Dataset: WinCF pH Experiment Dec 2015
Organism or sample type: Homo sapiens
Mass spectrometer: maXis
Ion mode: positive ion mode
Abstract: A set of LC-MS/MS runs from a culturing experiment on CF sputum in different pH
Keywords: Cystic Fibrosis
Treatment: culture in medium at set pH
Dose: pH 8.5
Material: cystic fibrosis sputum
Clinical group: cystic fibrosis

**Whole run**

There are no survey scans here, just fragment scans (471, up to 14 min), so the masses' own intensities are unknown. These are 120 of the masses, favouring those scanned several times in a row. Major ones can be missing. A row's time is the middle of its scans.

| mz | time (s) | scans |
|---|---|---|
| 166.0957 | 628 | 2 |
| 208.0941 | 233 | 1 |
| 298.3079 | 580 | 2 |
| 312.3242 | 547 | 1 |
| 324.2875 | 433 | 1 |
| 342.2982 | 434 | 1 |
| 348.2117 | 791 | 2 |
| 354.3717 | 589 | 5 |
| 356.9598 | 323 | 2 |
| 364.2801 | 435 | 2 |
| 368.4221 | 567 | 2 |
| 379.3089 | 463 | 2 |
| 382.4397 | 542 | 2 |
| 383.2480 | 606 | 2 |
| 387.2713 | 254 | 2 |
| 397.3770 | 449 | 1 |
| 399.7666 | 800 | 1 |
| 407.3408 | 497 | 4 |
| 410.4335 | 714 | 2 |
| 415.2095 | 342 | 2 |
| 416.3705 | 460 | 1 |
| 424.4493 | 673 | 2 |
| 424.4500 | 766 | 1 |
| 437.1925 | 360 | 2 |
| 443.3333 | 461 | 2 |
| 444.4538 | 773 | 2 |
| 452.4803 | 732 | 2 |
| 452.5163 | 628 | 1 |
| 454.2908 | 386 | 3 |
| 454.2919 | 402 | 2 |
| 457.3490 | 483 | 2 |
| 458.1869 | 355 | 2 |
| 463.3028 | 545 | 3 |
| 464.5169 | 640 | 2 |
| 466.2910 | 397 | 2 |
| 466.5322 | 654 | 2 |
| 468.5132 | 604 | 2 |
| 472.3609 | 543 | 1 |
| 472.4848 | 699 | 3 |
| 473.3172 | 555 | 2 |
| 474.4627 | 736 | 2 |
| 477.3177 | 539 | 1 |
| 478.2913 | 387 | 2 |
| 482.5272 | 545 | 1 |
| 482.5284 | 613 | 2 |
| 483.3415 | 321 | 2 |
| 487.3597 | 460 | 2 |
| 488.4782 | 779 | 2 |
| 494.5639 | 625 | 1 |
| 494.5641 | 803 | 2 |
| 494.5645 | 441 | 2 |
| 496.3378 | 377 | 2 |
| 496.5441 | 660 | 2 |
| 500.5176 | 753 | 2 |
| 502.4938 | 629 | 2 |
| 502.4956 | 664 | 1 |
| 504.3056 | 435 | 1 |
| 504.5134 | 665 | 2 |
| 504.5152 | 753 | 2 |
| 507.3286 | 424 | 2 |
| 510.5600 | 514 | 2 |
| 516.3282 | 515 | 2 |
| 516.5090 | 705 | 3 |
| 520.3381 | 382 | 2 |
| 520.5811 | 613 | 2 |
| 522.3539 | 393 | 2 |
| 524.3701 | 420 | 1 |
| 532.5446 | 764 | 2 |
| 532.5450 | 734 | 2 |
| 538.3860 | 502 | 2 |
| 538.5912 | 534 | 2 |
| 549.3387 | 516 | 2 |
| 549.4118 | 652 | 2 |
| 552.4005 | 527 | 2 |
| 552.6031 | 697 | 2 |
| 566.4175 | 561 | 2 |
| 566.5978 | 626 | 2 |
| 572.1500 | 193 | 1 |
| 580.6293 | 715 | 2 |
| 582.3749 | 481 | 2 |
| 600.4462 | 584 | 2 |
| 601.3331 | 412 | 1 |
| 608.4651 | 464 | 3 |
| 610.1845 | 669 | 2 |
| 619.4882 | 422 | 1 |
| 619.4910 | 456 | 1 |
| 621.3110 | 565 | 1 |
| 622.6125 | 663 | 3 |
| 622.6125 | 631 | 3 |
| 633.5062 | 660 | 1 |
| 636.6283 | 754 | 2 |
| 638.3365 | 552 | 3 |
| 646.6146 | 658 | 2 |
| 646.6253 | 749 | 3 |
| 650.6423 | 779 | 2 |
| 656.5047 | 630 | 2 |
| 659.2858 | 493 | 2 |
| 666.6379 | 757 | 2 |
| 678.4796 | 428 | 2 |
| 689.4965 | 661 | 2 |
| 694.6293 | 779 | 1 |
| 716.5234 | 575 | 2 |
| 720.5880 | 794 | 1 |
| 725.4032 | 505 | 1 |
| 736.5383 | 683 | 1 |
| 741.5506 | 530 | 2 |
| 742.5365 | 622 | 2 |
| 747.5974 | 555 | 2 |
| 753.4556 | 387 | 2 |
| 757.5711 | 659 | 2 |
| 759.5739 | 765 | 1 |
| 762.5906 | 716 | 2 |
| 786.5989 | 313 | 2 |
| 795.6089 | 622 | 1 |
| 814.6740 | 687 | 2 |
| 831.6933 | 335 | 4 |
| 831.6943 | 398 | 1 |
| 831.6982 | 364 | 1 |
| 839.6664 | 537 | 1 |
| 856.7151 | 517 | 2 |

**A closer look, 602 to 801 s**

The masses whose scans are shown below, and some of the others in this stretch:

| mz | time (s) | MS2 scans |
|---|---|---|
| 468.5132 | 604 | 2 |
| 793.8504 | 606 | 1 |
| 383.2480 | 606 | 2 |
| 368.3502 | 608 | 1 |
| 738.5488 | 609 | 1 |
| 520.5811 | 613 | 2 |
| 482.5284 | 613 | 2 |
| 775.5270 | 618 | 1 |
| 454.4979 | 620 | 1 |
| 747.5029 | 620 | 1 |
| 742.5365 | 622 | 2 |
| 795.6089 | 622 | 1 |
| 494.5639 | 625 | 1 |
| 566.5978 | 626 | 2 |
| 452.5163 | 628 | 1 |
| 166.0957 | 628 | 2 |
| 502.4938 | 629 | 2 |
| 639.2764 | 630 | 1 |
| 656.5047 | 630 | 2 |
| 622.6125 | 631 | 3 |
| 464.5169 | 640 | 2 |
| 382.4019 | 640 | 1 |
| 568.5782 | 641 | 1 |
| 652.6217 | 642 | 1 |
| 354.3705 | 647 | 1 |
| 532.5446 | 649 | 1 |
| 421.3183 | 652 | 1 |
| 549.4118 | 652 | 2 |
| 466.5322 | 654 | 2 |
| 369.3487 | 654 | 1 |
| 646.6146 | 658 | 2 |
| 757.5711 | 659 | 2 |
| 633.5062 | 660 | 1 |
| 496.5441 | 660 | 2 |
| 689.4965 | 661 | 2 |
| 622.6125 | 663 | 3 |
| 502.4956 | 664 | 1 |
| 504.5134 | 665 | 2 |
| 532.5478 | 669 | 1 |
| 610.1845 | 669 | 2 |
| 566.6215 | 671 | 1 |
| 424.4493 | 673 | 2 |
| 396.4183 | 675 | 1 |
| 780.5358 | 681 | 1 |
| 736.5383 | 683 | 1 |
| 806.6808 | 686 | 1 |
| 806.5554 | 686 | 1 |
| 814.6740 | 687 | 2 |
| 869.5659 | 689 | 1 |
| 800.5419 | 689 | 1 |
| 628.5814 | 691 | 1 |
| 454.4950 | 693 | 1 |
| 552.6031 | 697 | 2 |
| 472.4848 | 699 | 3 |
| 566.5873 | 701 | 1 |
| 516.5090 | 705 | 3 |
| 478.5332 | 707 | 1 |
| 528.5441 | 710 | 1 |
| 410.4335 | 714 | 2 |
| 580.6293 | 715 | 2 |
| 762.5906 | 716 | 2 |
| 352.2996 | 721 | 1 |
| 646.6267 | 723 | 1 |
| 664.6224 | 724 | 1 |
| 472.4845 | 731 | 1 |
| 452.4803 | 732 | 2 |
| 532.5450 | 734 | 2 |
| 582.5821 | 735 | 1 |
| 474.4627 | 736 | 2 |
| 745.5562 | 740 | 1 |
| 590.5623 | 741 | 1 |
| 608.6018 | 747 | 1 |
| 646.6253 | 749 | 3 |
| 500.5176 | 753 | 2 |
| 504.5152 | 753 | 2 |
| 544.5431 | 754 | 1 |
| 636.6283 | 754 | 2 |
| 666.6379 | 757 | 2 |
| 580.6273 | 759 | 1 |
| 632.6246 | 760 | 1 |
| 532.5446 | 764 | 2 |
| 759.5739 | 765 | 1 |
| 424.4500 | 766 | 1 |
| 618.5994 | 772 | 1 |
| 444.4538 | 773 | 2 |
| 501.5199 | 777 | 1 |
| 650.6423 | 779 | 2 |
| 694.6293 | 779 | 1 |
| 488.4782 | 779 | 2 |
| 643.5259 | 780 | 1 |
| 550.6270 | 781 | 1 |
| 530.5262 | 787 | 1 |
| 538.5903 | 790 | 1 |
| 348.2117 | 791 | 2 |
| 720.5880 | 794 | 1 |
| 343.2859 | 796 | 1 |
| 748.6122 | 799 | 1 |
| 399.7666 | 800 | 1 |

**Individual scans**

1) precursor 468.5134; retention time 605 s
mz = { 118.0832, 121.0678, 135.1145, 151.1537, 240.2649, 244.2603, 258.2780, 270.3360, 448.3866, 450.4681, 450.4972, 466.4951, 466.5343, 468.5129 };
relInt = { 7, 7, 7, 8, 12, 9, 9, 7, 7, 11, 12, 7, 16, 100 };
Ion formula probably C31H66NO+. This scan alone may not settle the call.

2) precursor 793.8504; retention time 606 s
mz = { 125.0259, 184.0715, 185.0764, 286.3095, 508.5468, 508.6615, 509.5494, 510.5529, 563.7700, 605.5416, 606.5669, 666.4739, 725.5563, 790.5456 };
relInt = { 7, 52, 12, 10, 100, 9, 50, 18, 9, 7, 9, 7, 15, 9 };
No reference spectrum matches. Formula: undetermined.

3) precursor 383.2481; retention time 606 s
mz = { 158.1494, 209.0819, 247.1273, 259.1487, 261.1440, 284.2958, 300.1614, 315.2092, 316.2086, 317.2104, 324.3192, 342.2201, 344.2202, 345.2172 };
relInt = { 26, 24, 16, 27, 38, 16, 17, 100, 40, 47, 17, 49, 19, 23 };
Ion formula probably C27H31N2+. This scan alone may not settle the call. Much of the strong signal is not assigned to this ion.

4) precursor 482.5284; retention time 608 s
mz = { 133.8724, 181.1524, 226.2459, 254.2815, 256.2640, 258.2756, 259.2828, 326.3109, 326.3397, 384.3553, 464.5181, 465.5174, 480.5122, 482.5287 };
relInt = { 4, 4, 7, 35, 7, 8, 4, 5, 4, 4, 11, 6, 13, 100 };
Ion formula probably C32H68NO+. This scan alone may not settle the call.

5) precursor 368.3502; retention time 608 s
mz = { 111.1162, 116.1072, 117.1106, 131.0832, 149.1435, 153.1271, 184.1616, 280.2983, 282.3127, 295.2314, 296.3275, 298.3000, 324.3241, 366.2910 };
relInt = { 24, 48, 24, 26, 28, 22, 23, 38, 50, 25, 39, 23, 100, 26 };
Ion formula C23H46NO2+; adduct and structure open.

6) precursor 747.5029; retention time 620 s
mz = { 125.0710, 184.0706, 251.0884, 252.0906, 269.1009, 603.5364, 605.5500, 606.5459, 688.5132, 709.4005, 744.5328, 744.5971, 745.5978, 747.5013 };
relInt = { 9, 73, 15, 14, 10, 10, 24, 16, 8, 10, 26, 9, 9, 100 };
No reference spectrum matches. Formula: undetermined. Fragments with one fitting formula: 125.0710 C6H9N2O+.

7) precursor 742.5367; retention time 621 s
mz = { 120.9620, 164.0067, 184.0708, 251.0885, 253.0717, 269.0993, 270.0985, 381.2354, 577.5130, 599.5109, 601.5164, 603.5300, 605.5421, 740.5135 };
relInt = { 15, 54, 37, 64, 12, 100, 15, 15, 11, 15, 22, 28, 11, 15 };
Ion formula probably C41H77NO8P+.

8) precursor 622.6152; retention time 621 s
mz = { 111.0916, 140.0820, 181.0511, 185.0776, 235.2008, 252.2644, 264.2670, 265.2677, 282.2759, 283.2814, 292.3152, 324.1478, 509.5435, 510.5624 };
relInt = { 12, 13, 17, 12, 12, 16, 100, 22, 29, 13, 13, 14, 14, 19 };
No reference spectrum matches. Formula: undetermined. Fragments with one fitting formula: 111.0916 C6H11N2+.

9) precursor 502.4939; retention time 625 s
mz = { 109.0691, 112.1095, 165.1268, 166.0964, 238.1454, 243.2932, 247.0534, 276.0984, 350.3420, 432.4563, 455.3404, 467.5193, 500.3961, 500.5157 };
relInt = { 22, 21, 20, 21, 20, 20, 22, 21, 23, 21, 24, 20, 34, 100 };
Ion formula probably C32H65NNaO+. Another ion of the same compound would help confirm this. Much of the strong signal is not assigned to this ion.

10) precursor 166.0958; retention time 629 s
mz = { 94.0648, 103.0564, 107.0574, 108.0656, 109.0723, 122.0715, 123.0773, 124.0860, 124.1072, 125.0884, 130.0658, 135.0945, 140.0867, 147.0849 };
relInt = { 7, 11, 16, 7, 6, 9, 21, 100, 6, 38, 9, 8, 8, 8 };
Likely formula C8H11N3O ([M+H]+, ion C8H12N3O+). This scan alone may not settle the call.
Peak formulas, by exact mass: 124.0860 C6H10N3+ (loss of C2H2O) | 122.0715 C6H8N3+ (loss of C2H4O) | 94.0648 C6H8N+ (loss of C2H4N2O)
Ranked candidates for C8H11N3O [M+H]+: 0.15 N-(4,6-dimethylpyrimidin-2-yl)acetamide, CC(=O)Nc1nc(C)cc(C)n1 | 0.85 none of these

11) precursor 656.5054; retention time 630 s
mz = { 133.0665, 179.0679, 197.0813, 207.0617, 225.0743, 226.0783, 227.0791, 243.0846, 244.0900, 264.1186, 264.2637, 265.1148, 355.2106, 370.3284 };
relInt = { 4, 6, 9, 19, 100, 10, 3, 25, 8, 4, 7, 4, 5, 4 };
Likely formula C37H66O8 ([M+NH4]+, ion C37H70NO8+).
Peak formulas, by exact mass: 355.2106 C19H31O6+ | 243.0846 C11H15O6+ | 225.0743 C11H13O5+ | 197.0813 C10H13O4+

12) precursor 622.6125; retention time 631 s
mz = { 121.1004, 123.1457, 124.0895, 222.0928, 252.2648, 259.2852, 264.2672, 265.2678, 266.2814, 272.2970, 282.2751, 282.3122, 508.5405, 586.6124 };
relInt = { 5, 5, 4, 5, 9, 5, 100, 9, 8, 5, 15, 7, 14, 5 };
Probably Cer 40:1;O2, C40H79NO3, as [M+H]+.
Peak formulas, by exact mass: 508.5405 C34H70NO+ (loss of C6H10O2) | 266.2814 C18H36N+ | 264.2672 C18H34N+ | 121.1004 C9H13+

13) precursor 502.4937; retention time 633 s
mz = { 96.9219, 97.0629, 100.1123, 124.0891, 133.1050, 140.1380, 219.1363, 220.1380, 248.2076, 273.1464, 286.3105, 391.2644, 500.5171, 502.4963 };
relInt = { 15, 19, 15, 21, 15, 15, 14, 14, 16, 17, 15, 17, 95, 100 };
Ion formula probably C32H65NNaO+. Another ion of the same compound would help confirm this. Much of the strong signal is not assigned to this ion.

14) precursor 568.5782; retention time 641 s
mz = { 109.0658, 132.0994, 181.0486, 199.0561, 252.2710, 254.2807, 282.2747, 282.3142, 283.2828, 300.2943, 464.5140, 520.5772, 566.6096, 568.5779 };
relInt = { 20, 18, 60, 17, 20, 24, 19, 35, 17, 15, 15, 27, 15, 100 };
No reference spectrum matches. Formula: undetermined. Losses from the precursor: CH4S to 520.5772.

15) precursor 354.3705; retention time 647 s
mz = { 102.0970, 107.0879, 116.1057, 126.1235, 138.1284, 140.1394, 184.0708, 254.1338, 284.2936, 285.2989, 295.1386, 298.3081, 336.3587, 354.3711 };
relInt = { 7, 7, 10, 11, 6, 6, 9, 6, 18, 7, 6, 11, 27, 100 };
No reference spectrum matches. Formula: undetermined. Losses from the precursor: C4H8 to 298.3081.

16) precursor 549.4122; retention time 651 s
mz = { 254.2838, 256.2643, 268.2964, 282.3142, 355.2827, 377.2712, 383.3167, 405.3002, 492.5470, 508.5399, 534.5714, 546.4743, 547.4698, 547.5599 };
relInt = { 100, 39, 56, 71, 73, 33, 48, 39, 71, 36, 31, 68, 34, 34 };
Ion formula probably C31H58NaO6+. This scan alone may not settle the call. Much of the strong signal is not assigned to this ion.

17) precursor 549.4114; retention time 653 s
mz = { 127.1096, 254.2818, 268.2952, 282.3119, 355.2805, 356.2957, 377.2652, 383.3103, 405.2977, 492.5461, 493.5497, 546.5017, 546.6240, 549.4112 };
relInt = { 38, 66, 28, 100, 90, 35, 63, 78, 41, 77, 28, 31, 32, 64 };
Ion formula probably C31H58NaO6+. This scan alone may not settle the call. Much of the strong signal is not assigned to this ion.

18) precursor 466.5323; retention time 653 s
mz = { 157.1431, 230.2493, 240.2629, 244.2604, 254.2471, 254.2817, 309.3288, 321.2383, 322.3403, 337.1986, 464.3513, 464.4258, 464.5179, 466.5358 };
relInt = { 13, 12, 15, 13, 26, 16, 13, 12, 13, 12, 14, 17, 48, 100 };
Ion formula probably C32H68N+.

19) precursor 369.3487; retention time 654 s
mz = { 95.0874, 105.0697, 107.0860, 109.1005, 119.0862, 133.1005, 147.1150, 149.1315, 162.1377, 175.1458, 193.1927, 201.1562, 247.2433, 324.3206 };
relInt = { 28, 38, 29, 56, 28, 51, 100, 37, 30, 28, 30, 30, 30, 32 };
Ion formula C27H45+; adduct and structure open. This scan alone may not settle the call. Much of the strong signal is not assigned to this ion.

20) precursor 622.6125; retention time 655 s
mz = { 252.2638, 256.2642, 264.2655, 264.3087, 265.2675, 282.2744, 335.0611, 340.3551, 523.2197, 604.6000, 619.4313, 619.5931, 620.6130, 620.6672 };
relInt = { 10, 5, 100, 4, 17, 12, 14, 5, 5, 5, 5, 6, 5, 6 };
Ion formula C40H80NO3+; adduct and structure open. Much of the strong signal is not assigned to this ion.

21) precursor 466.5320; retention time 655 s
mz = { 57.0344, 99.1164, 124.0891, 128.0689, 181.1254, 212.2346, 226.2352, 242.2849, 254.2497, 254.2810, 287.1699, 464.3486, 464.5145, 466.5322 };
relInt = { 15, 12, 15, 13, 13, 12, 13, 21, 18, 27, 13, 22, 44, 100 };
Ion formula C32H68N+; adduct and structure open. Much of the strong signal is not assigned to this ion.

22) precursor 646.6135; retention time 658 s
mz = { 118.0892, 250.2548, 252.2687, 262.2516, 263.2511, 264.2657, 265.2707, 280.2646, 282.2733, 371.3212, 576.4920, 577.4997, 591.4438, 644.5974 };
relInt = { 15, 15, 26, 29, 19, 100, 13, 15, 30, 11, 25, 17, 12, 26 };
Ion formula probably C42H80NO3+. This scan alone may not settle the call.

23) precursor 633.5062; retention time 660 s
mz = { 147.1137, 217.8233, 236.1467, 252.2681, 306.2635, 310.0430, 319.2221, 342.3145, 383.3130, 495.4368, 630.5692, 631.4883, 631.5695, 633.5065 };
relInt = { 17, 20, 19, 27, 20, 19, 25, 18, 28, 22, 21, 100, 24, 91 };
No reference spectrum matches. Formula: undetermined.

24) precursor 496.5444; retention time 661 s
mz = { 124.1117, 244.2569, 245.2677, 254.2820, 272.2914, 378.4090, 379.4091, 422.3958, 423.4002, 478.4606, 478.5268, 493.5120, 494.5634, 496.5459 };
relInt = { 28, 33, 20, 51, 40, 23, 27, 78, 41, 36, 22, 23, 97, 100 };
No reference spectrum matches. Formula: undetermined. Fragments with one fitting formula: 124.1117 C8H14N+.

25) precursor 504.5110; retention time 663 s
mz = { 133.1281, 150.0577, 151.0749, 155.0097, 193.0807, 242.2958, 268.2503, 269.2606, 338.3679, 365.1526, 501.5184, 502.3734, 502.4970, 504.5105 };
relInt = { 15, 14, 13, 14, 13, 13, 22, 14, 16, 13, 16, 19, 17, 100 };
Ion formula probably C32H67NNaO+. Another ion of the same compound would help confirm this. Much of the strong signal is not assigned to this ion.

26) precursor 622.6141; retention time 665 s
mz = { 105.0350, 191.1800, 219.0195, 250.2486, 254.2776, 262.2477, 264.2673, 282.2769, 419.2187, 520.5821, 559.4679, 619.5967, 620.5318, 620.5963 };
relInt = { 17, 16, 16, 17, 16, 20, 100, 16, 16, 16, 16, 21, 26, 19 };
Ion formula C40H80NO3+; adduct and structure open. This scan alone may not settle the call.

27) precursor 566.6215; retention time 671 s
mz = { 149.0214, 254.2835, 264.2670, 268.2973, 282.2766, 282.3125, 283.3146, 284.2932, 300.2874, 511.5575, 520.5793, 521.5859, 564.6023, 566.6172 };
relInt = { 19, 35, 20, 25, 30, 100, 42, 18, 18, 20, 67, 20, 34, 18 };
Ion formula probably C38H80NO+. This scan alone may not settle the call.

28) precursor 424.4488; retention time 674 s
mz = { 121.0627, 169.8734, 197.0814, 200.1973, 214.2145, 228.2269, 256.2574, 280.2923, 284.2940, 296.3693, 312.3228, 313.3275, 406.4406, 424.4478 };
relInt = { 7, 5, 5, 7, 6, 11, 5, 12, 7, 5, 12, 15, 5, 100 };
Ion formula probably C28H58NO+.

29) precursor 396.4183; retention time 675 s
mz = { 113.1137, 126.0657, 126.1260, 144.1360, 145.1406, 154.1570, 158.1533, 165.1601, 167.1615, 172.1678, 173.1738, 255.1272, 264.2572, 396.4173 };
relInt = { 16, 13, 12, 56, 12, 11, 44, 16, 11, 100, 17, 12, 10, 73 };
Ion formula probably C26H54NO+.

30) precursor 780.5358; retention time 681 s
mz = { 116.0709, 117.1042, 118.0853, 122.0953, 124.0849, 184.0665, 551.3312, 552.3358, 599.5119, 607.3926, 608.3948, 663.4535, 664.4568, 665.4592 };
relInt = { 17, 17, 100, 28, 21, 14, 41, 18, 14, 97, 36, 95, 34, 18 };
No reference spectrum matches. Formula: undetermined. Fragments with one fitting formula: 118.0853 C5H12NO2+, 116.0709 C5H10NO2+.

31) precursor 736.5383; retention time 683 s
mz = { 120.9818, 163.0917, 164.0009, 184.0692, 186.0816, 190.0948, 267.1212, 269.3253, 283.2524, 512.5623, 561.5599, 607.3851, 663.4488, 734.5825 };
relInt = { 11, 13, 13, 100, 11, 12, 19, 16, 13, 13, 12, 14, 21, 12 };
Ion formula probably C39H79NO9P+. This scan alone may not settle the call.

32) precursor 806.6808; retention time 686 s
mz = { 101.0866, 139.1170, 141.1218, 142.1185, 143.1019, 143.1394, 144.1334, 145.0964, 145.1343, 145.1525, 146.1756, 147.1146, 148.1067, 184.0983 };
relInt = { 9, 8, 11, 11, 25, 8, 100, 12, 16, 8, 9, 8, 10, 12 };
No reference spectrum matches. Formula: undetermined. Fragments with one fitting formula: 148.1067 C5H14N3O2+, 145.0964 C6H13N2O2+.

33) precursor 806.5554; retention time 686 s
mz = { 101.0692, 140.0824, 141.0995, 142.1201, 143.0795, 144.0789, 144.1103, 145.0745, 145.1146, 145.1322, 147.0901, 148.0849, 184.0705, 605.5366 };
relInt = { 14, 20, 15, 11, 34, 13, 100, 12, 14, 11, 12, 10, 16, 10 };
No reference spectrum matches. Formula: undetermined.

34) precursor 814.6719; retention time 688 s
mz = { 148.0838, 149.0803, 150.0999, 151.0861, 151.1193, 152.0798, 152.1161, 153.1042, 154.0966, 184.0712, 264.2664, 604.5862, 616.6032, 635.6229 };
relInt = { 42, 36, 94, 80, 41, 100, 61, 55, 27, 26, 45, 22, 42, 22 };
Ion formula probably C47H92NO9+. Much of the strong signal is not assigned to this ion.

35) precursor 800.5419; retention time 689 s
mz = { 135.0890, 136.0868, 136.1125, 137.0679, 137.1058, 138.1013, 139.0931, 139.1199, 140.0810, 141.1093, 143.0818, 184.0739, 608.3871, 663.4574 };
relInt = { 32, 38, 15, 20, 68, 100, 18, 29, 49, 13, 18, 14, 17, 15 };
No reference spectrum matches. Formula: undetermined. Fragments with one fitting formula: 136.1125 C9H14N+.

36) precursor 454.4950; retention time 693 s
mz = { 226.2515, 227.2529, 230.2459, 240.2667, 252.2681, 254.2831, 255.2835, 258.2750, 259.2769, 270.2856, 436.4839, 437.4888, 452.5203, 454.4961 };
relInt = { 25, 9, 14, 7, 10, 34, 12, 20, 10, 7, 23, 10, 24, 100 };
Ion formula probably C30H64NO+.

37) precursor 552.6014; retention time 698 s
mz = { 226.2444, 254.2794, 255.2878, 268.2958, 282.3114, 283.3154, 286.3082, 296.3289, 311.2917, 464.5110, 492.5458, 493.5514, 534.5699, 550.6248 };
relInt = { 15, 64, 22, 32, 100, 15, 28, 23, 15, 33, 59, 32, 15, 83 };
Ion formula probably C37H78NO+. This scan alone may not settle the call. Much of the strong signal is not assigned to this ion.

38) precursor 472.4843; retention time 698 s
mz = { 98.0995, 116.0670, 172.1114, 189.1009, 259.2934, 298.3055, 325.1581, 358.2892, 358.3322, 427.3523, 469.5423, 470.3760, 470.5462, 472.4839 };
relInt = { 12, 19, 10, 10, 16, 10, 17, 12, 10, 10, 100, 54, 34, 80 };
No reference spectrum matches. Formula: undetermined. Fragments with one fitting formula: 172.1114 C12H14N+.

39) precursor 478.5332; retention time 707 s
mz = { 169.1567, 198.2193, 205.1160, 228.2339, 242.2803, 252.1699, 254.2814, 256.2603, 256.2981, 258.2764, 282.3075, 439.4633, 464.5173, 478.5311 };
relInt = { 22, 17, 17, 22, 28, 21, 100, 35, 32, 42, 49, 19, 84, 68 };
Ion formula probably C33H68N+. Much of the strong signal is not assigned to this ion.

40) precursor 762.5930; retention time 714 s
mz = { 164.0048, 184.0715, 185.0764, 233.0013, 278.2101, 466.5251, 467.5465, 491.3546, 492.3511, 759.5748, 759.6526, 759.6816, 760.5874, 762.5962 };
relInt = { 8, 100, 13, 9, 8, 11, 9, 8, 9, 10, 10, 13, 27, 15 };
Level 3: PC 34:0 | C42H84NO8P | [M+H]+. Sum composition; the individual chains are not resolved.
Peak formulas, by exact mass: 762.5962 precursor | 278.2101 C17H28NO2+ | 184.0715 C5H15NO4P+

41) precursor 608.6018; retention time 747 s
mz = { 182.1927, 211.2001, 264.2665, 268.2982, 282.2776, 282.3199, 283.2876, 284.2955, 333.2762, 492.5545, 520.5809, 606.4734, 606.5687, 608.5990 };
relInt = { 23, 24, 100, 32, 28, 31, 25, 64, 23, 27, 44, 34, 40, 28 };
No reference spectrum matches. Tentative formulas, best first: C38H78N3O2+ 0.37.

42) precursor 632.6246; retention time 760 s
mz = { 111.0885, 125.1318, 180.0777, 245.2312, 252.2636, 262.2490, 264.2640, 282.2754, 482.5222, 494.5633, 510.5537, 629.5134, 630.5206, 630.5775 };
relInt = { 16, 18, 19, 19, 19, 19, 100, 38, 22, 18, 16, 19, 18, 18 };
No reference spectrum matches. Formula: undetermined. Fragments with one fitting formula: 125.1318 C9H17+.

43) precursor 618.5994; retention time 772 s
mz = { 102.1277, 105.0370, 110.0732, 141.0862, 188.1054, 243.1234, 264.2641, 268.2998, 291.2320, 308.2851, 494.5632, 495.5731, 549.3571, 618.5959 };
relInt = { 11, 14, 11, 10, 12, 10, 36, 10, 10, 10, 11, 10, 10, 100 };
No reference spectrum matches. Formula: undetermined. Fragments with one fitting formula: 102.1277 C6H16N+.

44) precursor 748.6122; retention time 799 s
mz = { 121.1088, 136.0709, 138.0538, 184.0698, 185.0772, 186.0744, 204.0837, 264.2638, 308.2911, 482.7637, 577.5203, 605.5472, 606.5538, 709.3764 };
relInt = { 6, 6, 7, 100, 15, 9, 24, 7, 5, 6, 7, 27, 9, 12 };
Ion formula probably C42H87NO7P+.

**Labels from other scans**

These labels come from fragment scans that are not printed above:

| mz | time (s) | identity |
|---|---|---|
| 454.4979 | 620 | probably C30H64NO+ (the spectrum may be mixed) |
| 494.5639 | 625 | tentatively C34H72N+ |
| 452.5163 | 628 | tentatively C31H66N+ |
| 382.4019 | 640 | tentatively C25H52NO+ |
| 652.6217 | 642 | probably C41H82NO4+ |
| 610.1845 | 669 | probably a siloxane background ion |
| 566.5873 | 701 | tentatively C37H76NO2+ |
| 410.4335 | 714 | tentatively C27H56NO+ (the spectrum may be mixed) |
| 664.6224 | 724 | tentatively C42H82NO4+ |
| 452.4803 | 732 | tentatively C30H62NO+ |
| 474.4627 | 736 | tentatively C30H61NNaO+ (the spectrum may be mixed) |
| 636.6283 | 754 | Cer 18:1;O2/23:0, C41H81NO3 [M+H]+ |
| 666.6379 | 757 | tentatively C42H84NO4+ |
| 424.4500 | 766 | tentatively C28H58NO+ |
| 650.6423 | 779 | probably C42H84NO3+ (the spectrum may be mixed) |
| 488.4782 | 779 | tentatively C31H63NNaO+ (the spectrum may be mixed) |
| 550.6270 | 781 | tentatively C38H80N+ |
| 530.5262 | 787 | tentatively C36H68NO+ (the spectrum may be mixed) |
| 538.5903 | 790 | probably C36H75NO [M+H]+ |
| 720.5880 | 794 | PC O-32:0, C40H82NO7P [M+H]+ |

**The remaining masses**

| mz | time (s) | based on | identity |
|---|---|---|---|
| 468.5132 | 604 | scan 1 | tentatively C31H66NO+ |
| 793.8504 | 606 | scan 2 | unlabelled |
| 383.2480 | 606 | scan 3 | tentatively C27H31N2+ (the spectrum may be mixed) |
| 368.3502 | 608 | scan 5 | probably C23H46NO2+ |
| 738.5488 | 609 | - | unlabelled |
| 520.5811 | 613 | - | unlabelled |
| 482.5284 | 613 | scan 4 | tentatively C32H68NO+ |
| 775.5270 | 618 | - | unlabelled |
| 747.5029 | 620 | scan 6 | unlabelled |
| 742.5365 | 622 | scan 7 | tentatively C41H77NO8P+ |
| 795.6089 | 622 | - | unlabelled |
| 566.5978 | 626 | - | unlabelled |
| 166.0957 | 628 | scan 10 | probably C8H11N3O [M+H]+ |
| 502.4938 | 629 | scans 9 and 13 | tentatively C32H65NNaO+ (the spectrum may be mixed) |
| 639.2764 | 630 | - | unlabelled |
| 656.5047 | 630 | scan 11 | probably C37H66O8 [M+NH4]+ |
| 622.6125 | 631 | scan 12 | likely Cer 40:1;O2, C40H79NO3 [M+H]+ |
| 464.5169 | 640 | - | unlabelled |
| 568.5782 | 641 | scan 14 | unlabelled |
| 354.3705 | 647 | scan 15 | unlabelled |
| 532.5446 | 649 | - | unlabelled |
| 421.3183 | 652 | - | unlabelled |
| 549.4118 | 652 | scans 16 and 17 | tentatively C31H58NaO6+ (the spectrum may be mixed) |
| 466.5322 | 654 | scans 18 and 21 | tentatively C32H68N+ |
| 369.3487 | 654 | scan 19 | probably C27H45+ (the spectrum may be mixed) |
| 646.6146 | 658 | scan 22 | tentatively C42H80NO3+ |
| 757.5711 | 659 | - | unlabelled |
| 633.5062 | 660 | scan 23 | unlabelled |
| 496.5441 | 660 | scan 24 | unlabelled |
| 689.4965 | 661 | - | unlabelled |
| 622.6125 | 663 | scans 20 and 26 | probably C40H80NO3+ (the spectrum may be mixed) |
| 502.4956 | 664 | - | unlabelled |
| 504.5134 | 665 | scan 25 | tentatively C32H67NNaO+ (the spectrum may be mixed) |
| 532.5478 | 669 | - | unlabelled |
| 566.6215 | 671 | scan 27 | tentatively C38H80NO+ |
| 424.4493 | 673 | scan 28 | tentatively C28H58NO+ |
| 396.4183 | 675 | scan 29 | tentatively C26H54NO+ |
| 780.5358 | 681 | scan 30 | unlabelled |
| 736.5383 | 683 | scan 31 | tentatively C39H79NO9P+ |
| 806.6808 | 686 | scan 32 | unlabelled |
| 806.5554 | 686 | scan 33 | unlabelled |
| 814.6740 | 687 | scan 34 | tentatively C47H92NO9+ (the spectrum may be mixed) |
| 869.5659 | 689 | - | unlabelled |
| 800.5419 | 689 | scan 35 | unlabelled |
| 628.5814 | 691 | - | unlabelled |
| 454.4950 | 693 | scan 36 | tentatively C30H64NO+ |
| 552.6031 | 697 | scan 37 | tentatively C37H78NO+ (the spectrum may be mixed) |
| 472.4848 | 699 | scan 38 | unlabelled |
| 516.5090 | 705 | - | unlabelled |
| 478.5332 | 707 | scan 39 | tentatively C33H68N+ (the spectrum may be mixed) |
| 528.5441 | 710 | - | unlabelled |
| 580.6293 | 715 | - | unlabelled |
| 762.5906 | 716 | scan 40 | PC 34:0, C42H84NO8P [M+H]+ |
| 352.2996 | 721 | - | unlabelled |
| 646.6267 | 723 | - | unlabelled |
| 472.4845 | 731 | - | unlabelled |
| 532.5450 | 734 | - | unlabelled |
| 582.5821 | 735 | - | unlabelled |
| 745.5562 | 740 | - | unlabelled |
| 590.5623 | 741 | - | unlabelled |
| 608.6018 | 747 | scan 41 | unlabelled |
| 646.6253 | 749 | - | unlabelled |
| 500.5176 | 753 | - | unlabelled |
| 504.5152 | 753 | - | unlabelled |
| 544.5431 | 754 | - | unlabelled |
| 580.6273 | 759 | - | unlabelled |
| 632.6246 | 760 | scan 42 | unlabelled |
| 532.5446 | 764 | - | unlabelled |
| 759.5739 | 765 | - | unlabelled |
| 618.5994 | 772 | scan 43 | unlabelled |
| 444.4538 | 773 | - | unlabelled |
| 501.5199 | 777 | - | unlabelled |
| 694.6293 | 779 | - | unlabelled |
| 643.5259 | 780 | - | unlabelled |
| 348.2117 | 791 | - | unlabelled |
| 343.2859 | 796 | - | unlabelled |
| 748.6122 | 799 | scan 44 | tentatively C42H87NO7P+ |
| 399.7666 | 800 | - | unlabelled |